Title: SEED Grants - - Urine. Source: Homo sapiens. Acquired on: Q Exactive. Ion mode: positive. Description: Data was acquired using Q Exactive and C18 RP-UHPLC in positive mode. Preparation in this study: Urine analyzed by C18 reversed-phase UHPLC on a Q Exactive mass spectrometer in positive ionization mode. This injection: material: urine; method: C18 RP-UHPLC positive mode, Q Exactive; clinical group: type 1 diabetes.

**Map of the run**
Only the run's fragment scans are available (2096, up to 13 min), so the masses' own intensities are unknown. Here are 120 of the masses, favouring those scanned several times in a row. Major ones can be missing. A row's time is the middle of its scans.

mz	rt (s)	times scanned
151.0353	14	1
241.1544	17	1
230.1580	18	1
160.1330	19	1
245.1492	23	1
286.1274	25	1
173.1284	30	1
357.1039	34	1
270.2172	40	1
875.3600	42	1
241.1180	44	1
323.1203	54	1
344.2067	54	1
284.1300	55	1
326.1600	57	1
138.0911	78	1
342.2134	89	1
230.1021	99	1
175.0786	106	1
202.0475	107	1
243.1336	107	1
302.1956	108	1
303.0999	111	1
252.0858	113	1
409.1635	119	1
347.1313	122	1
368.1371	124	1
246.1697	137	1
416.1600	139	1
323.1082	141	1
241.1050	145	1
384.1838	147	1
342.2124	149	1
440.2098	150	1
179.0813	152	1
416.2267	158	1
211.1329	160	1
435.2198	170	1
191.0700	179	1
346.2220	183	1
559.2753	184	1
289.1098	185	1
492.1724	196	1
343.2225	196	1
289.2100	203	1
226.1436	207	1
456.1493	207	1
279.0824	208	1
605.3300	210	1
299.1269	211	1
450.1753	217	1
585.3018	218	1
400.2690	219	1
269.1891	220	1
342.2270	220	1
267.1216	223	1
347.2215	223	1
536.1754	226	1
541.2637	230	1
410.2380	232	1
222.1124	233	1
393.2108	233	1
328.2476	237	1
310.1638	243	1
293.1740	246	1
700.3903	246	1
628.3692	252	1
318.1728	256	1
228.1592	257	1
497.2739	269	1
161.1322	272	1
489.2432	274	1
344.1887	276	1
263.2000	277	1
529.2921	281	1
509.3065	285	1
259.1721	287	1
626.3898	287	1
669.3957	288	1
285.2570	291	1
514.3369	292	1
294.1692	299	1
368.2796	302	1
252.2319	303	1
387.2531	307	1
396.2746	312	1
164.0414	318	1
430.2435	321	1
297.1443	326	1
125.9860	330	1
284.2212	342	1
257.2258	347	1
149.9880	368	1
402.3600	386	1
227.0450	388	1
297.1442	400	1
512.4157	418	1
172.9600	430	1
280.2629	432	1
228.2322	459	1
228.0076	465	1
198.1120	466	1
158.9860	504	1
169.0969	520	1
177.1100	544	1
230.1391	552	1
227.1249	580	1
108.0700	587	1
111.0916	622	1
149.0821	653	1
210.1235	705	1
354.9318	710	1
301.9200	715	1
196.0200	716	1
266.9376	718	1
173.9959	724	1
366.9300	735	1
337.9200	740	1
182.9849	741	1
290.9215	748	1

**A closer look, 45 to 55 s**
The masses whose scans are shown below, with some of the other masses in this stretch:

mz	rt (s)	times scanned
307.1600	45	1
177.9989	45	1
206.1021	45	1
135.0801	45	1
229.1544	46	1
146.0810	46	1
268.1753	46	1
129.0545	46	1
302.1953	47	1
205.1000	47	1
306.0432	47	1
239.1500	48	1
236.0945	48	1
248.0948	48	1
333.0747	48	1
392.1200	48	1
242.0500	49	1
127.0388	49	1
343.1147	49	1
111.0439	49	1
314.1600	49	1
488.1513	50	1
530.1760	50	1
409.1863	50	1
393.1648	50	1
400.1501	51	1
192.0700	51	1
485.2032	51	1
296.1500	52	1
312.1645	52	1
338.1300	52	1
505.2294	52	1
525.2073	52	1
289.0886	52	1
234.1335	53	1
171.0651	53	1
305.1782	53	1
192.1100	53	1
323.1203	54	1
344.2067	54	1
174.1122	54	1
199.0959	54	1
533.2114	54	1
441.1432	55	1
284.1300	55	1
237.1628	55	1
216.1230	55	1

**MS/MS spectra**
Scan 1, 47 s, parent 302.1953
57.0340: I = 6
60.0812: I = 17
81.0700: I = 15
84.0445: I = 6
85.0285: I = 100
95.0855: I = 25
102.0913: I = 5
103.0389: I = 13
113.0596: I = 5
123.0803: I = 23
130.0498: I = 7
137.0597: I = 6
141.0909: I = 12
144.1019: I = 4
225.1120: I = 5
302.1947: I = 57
Lipid: CAR 8:1;O (C15H27NO5, [M+H]+). The places of the oxygens and of any double bond are not determined.
Peak assignments:
  57.0340 = C3H5O+
  60.0812 = C3H10N+
  81.0700 = C6H9+
  84.0445 = C4H6NO+
  85.0285 = C4H5O2+
  95.0855 = C7H11+
  102.0913 = C5H12NO+
  103.0389 = C4H7O3+
  113.0596 = C6H9O2+
  123.0803 = C8H11O+
  130.0498 = C5H8NO3+
  137.0597 = C8H9O2+
  141.0909 = C8H13O2+
  144.1019 = C7H14NO2+
  225.1120 = C12H17O4+
  302.1947 = C15H28NO5+ precursor

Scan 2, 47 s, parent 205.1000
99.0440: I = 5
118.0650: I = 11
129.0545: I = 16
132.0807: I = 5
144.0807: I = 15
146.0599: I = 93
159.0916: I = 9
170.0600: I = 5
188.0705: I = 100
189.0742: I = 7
Not annotated.

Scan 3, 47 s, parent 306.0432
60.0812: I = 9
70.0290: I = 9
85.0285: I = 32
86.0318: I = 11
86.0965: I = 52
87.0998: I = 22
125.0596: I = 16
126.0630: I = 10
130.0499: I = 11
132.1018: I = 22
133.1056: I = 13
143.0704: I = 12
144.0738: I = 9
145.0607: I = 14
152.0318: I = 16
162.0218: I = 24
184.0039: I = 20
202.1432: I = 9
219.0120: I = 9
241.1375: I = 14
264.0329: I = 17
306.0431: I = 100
Ion C9H17NNaO5S2+, likely [M+Na]+ of C9H17NO5S2; structure open. This ion alone may not settle the call. Estimated probability 0.70.
Peak assignments:
  60.0812 = C3H10N+
  70.0290 = C3H4NO+
  85.0285 = C4H5O2+
  86.0965 = C5H12N+
  125.0596 = C7H9O2+
  130.0499 = C5H8NO3+
  132.1018 = C6H14NO2+
  143.0704 = C7H11O3+
  152.0318 = C5H7NNaO3+
  162.0218 = C5H8NO3S+
  184.0039 = C5H7NNaO3S+
  219.0120 = C6H12NaO3S2+ (loss of C3H5NO2)
  264.0329 = C7H15NNaO4S2+ (loss of C2H2O)
  306.0431 = C9H17NNaO5S2+ precursor

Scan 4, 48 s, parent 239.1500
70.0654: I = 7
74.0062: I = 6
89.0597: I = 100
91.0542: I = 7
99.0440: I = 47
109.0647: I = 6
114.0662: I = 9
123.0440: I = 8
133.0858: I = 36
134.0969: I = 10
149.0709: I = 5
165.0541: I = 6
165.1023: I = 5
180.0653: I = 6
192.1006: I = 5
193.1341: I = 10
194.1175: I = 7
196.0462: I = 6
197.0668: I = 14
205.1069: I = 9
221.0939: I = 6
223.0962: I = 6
By mass alone: 134.0969 C9H12N+, 133.0858 C6H13O3+, 114.0662 C4H8N3O+, 91.0542 C7H7+, 89.0597 C4H9O2+, 70.0654 C4H8N+.

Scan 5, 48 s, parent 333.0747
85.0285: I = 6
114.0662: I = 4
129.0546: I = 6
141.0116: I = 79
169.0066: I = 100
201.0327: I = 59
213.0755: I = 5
Likely COC(=O)Cc1cn(C2OC(CO)C(O)C2O)c(=S)[nH]c1=O (C12H16N2O7S, [M+H]+). Estimated probability 0.74. Class: Pyrimidine nucleosides.
Ranked candidates:
  COC(=O)Cc1cn(C2OC(CO)C(O)C2O)c(=S)[nH]c1=O as [M+H]+: 74%
  COC(=O)CSc1[nH]c(=O)cc[n+]1C1OC(CO)C(O)C1O as [M+H]+: 4%
  other: 22%
Peak assignments:
  85.0285 = C4H5O2+
  129.0546 = C6H9O3+
  141.0116 = C5H5N2OS+
  169.0066 = C6H5N2O2S+
  201.0327 = C7H9N2O3S+ (piece *n1cc(CC(=O)OC)c(=O)[nH]c1=S)
  213.0755 = C10H13O5+

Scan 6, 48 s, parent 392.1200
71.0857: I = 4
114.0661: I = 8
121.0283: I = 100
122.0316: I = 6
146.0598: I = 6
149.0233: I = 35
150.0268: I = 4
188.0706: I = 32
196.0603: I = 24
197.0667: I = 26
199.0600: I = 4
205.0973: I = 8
Formula candidates: C16H18N5O7+, score 0.33. By mass alone: 114.0661 C4H8N3O+.

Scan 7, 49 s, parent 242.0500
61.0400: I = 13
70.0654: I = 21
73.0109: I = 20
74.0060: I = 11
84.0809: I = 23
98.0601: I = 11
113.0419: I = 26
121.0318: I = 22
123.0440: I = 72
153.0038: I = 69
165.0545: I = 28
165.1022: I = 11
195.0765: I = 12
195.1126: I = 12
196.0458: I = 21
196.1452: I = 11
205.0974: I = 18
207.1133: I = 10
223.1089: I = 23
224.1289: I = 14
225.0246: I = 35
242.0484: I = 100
Mass differences fit NH3 to 225.0246, CH2O2 to 196.0458. By mass alone: 123.0440 C7H7O2+, 98.0601 C5H8NO+, 84.0809 C5H10N+, 70.0654 C4H8N+.

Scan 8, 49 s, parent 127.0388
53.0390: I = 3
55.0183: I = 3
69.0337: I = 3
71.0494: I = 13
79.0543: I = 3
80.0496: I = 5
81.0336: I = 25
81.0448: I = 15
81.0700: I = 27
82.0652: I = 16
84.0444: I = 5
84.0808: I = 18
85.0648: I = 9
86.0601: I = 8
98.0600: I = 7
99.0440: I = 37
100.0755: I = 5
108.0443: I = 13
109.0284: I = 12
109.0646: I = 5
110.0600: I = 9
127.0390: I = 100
Mass differences fit H2O to 109.0284, CO to 99.0440, CH2O2 to 81.0336. By mass alone: 109.0284 C6H5O2+, 99.0440 C5H7O2+, 81.0448 C4H5N2+, 81.0336 C5H5O+, 79.0543 C6H7+, 71.0494 C4H7O+, 69.0337 C4H5O+, 55.0183 C3H3O+, 53.0390 C4H5+.

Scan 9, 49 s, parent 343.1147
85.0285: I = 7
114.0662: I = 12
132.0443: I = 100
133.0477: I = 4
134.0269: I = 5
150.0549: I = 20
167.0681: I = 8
Ion C14H19N2O8+, likely [M+NH4]+ of C14H15NO8; structure open. Estimated probability 0.83. Class: Organooxygen compounds.
Ranked candidates for C14H15NO8 [M+NH4]+:
  O=C1Nc2ccccc2C1OC1OC(C(=O)O)C(O)C(O)C1O (in silico): 15%
  other: 85%
Peak assignments:
  85.0285 = C4H5O2+
  132.0443 = C8H6NO+
  150.0549 = C8H8NO2+

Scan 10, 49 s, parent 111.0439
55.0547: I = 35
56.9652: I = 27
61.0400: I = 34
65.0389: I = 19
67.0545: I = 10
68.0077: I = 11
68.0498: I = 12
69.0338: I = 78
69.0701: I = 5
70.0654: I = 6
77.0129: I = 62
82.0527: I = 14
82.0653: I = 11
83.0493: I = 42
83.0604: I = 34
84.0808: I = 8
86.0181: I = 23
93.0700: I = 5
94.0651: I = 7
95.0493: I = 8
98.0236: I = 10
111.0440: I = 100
Ion C6H7O2+, likely [M+H]+ of C6H6O2; structure open.

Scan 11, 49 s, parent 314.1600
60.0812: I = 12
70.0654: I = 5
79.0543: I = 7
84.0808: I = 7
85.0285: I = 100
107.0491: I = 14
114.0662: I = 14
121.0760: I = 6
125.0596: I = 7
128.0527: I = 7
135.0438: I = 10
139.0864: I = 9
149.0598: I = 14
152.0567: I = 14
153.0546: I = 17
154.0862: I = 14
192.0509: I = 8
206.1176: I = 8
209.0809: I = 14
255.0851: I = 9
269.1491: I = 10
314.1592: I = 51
Probably CAR 8:3;O2, C15H23NO6, as [M+H]+. Estimated probability 0.71.
Peak assignments:
  60.0812 = C3H10N+
  70.0654 = C4H8N+
  79.0543 = C6H7+
  84.0808 = C5H10N+
  85.0285 = C4H5O2+
  107.0491 = C7H7O+
  125.0596 = C7H9O2+
  135.0438 = C8H7O2+
  149.0598 = C9H9O2+
  153.0546 = C8H9O3+
  154.0862 = C8H12NO2+
  192.0509 = C6H10NO6+
  206.1176 = C12H16NO2+
  209.0809 = C11H13O4+
  255.0851 = C12H15O6+ (loss of C3H9N)
  314.1592 = C15H24NO6+ precursor

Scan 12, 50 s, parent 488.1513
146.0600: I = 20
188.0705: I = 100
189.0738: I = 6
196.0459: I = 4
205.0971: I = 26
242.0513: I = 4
Formula candidates: C19H26N3O12+, score 0.16.

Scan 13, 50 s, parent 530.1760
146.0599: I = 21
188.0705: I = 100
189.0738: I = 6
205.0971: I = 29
Formula candidates: C25H28N3O10+, score 0.26.

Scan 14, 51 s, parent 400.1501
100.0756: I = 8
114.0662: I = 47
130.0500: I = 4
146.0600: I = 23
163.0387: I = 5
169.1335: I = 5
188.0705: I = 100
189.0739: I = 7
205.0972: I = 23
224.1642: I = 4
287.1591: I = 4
Formula candidates: C20H22N3O6+, score 0.74. The first would be C20H21N3O6 as [M+H]+. Under C20H22N3O6+: fragments: 205.0972 C11H13N2O2+, 188.0705 C11H10NO2+, 163.0387 C9H7O3+, 146.0600 C9H8NO+, 130.0500 C5H8NO3+, 114.0662 C4H8N3O+, 100.0756 C5H10NO+.

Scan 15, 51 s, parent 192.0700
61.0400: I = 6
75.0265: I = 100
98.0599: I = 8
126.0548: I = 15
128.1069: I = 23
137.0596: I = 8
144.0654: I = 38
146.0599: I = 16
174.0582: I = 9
By mass alone: 144.0654 C6H10NO3+, 128.1069 C7H14NO+, 98.0599 C5H8NO+.

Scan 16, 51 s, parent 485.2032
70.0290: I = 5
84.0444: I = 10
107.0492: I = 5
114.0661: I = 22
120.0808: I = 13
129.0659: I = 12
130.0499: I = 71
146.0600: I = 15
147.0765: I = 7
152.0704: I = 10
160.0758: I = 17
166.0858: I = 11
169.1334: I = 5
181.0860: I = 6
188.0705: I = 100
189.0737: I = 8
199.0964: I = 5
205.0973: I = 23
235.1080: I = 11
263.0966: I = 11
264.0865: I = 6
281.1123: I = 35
Ion C24H29N4O7+, likely [M+H]+ of C24H28N4O7; structure open. Estimated probability 0.74. Class: Carboxylic acids and derivatives.
Peak assignments:
  70.0290 = C3H4NO+
  84.0444 = C4H6NO+
  107.0492 = C7H7O+
  114.0661 = C4H8N3O+
  120.0808 = C8H10N+
  129.0659 = C5H9N2O2+
  130.0499 = C5H8NO3+
  146.0600 = C9H8NO+
  147.0765 = C5H11N2O3+
  152.0704 = C8H10NO2+
  160.0758 = C10H10NO+
  166.0858 = C9H12NO2+
  169.1334 = C9H17N2O+
  181.0860 = C10H13O3+
  188.0705 = C11H10NO2+
  199.0964 = C10H15O4+
  205.0973 = C11H13N2O2+
  235.1080 = C12H15N2O3+
  264.0865 = C13H14NO5+
  281.1123 = C13H17N2O5+

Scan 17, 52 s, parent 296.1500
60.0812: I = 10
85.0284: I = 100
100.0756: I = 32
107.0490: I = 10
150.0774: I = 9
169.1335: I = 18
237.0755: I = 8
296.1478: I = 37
Appears at about the same time as scan 11, and the two masses fit one molecule, C15H23NO6, as [M+H]+ there and [M+H-H2O]+ here. So this ion is probably C15H22NO5+.
Ranked candidates for C15H21NO5 [M+H]+:
  4-hydroxyphenylacetoylcarnitine, C[N+](C)(C)CC(CC(=O)[O-])OC(=O)Cc1ccc(O)cc1: 26%
  other: 74%
Peak assignments:
  60.0812 = C3H10N+
  85.0284 = C4H5O2+
  100.0756 = C5H10NO+
  107.0490 = C7H7O+
  237.0755 = C12H13O5+ (loss of C3H9N)
  296.1478 = C15H22NO5+ precursor

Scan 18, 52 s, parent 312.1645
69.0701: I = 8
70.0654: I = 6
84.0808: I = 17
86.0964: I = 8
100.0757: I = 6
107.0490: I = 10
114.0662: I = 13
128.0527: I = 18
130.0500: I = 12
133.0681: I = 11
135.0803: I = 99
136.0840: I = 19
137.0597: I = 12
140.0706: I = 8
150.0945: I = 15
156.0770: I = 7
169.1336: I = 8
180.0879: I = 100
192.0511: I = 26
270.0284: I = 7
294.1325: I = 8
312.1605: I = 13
Ion formula probably C12H26NO8+. The call may need more than this one scan.

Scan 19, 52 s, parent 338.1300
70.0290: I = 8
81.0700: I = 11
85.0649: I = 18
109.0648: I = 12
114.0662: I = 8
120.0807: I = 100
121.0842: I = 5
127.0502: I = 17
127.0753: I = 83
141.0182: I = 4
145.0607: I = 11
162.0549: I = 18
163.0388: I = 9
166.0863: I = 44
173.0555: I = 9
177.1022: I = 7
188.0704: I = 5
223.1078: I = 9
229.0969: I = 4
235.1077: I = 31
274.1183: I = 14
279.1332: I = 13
By mass alone: 173.0555 C6H9N2O4+, 145.0607 C5H9N2O3+, 127.0753 C7H11O2+, 127.0502 C5H7N2O2+, 120.0807 C8H10N+, 114.0662 C4H8N3O+, 109.0648 C7H9O+, 85.0649 C5H9O+, 81.0700 C6H9+, 70.0290 C3H4NO+.

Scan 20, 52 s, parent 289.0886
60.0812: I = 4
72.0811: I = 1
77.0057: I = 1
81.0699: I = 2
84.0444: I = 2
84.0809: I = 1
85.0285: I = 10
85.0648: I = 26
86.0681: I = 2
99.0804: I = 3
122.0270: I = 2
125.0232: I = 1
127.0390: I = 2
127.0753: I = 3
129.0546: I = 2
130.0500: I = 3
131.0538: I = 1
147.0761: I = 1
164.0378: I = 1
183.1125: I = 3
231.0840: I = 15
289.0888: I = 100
By mass alone: 129.0546 C6H9O3+, 127.0753 C7H11O2+, 127.0390 C6H7O3+, 125.0232 C6H5O3+, 99.0804 C6H11O+, 85.0648 C5H9O+, 85.0285 C4H5O2+, 84.0809 C5H10N+, 84.0444 C4H6NO+, 81.0699 C6H9+, 72.0811 C4H10N+, 60.0812 C3H10N+.

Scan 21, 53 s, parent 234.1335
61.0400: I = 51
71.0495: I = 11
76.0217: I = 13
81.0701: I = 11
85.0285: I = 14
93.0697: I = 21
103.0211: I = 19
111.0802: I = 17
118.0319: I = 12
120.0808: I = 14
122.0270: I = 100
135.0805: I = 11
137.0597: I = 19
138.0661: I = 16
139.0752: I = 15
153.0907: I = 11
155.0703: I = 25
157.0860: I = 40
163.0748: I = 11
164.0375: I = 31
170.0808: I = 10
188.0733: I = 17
Ion formula C10H20NO5+; adduct and structure open. A better scan would help confirm this.

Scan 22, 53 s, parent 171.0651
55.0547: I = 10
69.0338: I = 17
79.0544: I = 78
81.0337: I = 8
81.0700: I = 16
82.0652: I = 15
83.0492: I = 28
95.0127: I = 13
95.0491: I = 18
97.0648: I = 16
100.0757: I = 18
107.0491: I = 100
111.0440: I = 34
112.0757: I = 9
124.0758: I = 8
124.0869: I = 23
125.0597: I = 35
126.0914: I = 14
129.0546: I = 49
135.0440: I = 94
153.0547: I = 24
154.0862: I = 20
[M+H]+ of C8H10O4; best candidate, uncertain: 3,4-dihydroxyphenylglycol, OCC(O)c1ccc(O)c(O)c1. Estimated probability 0.62.
Ranked candidates for C8H10O4 [M+H]+:
  3,4-dihydroxyphenylglycol, OCC(O)c1ccc(O)c(O)c1: 62%
  1,6-Dihydroxy-4-methylcyclohexa-2,4-diene-1-carboxylic acid, CC1=CC(O)C(O)(C(=O)O)C=C1: 8%
  1,6-dihydroxy-2-methylcyclohexa-2,4-dienecarboxylic acid, CC1=CC=CC(O)C1(O)C(=O)O: 4%
  other: 26%
Peak assignments:
  55.0547 = C4H7+
  69.0338 = C4H5O+
  79.0544 = C6H7+ (loss of C2H4O4)
  81.0337 = C5H5O+ (loss of C3H6O3)
  81.0700 = C6H9+ (loss of C2H2O4)
  83.0492 = C5H7O+ (loss of C3H4O3)
  95.0127 = C5H3O2+ (loss of C3H8O2)
  95.0491 = C6H7O+ (loss of C2H4O3)
  97.0648 = C6H9O+ (loss of C2H2O3)
  107.0491 = C7H7O+ (loss of CH2O2 + H2O)
  111.0440 = C6H7O2+ (loss of C2H4O2)
  125.0597 = C7H9O2+ (loss of CH2O2)
  129.0546 = C6H9O3+ (loss of C2H2O)
  135.0440 = C8H7O2+ (loss of 2 H2O)
  153.0547 = C8H9O3+ (loss of H2O)

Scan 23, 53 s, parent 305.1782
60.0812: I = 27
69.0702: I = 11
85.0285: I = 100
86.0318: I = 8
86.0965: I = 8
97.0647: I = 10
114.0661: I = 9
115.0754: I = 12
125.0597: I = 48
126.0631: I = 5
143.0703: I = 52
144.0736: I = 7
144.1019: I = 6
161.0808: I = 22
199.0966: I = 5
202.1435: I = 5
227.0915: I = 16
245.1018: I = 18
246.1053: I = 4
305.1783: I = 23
By mass alone: 161.0808 C7H13O4+, 143.0703 C7H11O3+, 115.0754 C6H11O2+, 97.0647 C6H9O+, 86.0965 C5H12N+, 85.0285 C4H5O2+, 69.0702 C5H9+, 60.0812 C3H10N+.

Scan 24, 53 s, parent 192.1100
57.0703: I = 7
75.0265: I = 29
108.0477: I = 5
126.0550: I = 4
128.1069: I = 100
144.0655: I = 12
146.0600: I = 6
By mass alone: 128.1069 C7H14NO+, 57.0703 C4H9+.

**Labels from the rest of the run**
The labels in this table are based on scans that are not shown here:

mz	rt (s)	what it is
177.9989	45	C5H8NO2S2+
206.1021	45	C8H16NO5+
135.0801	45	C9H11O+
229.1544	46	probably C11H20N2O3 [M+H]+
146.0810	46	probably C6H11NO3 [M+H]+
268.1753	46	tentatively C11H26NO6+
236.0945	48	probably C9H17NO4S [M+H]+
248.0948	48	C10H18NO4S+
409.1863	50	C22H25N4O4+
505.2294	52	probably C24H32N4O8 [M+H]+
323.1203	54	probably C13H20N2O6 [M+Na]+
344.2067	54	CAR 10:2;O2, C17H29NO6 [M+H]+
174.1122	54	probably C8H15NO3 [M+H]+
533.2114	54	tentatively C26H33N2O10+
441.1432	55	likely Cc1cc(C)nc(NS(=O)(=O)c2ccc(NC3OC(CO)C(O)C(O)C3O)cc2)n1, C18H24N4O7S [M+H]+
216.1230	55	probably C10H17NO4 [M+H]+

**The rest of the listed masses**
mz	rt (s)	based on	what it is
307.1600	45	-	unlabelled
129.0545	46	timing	probably [M+H-NH3]+ of the molecule that gives 146.0810 (C6H11NO3)
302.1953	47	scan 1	CAR 8:1;O, C15H27NO5 [M+H]+
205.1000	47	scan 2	unlabelled
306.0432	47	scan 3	probably C9H17NO5S2 [M+Na]+
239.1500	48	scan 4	unlabelled
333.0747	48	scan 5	likely COC(=O)Cc1cn(C2OC(CO)C(O)C2O)c(=S)[nH]c1=O, C12H16N2O7S [M+H]+
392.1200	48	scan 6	unlabelled
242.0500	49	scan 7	unlabelled
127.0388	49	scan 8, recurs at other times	unlabelled (perhaps background, or a peak's tail)
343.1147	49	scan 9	probably C14H15NO8 [M+NH4]+
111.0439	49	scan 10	probably C6H6O2 [M+H]+
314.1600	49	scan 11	likely CAR 8:3;O2, C15H23NO6 [M+H]+
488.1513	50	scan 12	unlabelled
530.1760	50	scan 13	unlabelled
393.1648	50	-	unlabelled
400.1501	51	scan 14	unlabelled
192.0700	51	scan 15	unlabelled
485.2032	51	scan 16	probably C24H28N4O7 [M+H]+
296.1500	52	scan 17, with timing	probably [M+H-H2O]+ of the molecule that gives 314.1600 (likely CAR 8:3;O2)
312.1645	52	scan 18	tentatively C12H26NO8+
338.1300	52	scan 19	unlabelled
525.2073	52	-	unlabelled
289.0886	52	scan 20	unlabelled
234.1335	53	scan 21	probably C10H20NO5+
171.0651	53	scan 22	tentatively 3,4-dihydroxyphenylglycol, C8H10O4 [M+H]+
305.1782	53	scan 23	unlabelled
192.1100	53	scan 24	unlabelled
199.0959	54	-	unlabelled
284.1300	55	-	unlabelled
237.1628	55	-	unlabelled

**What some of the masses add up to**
- At 46 s, 2 masses probably come from one molecule, C6H11NO3: 146.0810 [M+H]+ and 129.0545 [M+H-NH3]+.
- At 49 s, 2 masses probably come from one molecule, likely CAR 8:3;O2 (C15H23NO6): 314.1600 [M+H]+ and 296.1500 [M+H-H2O]+.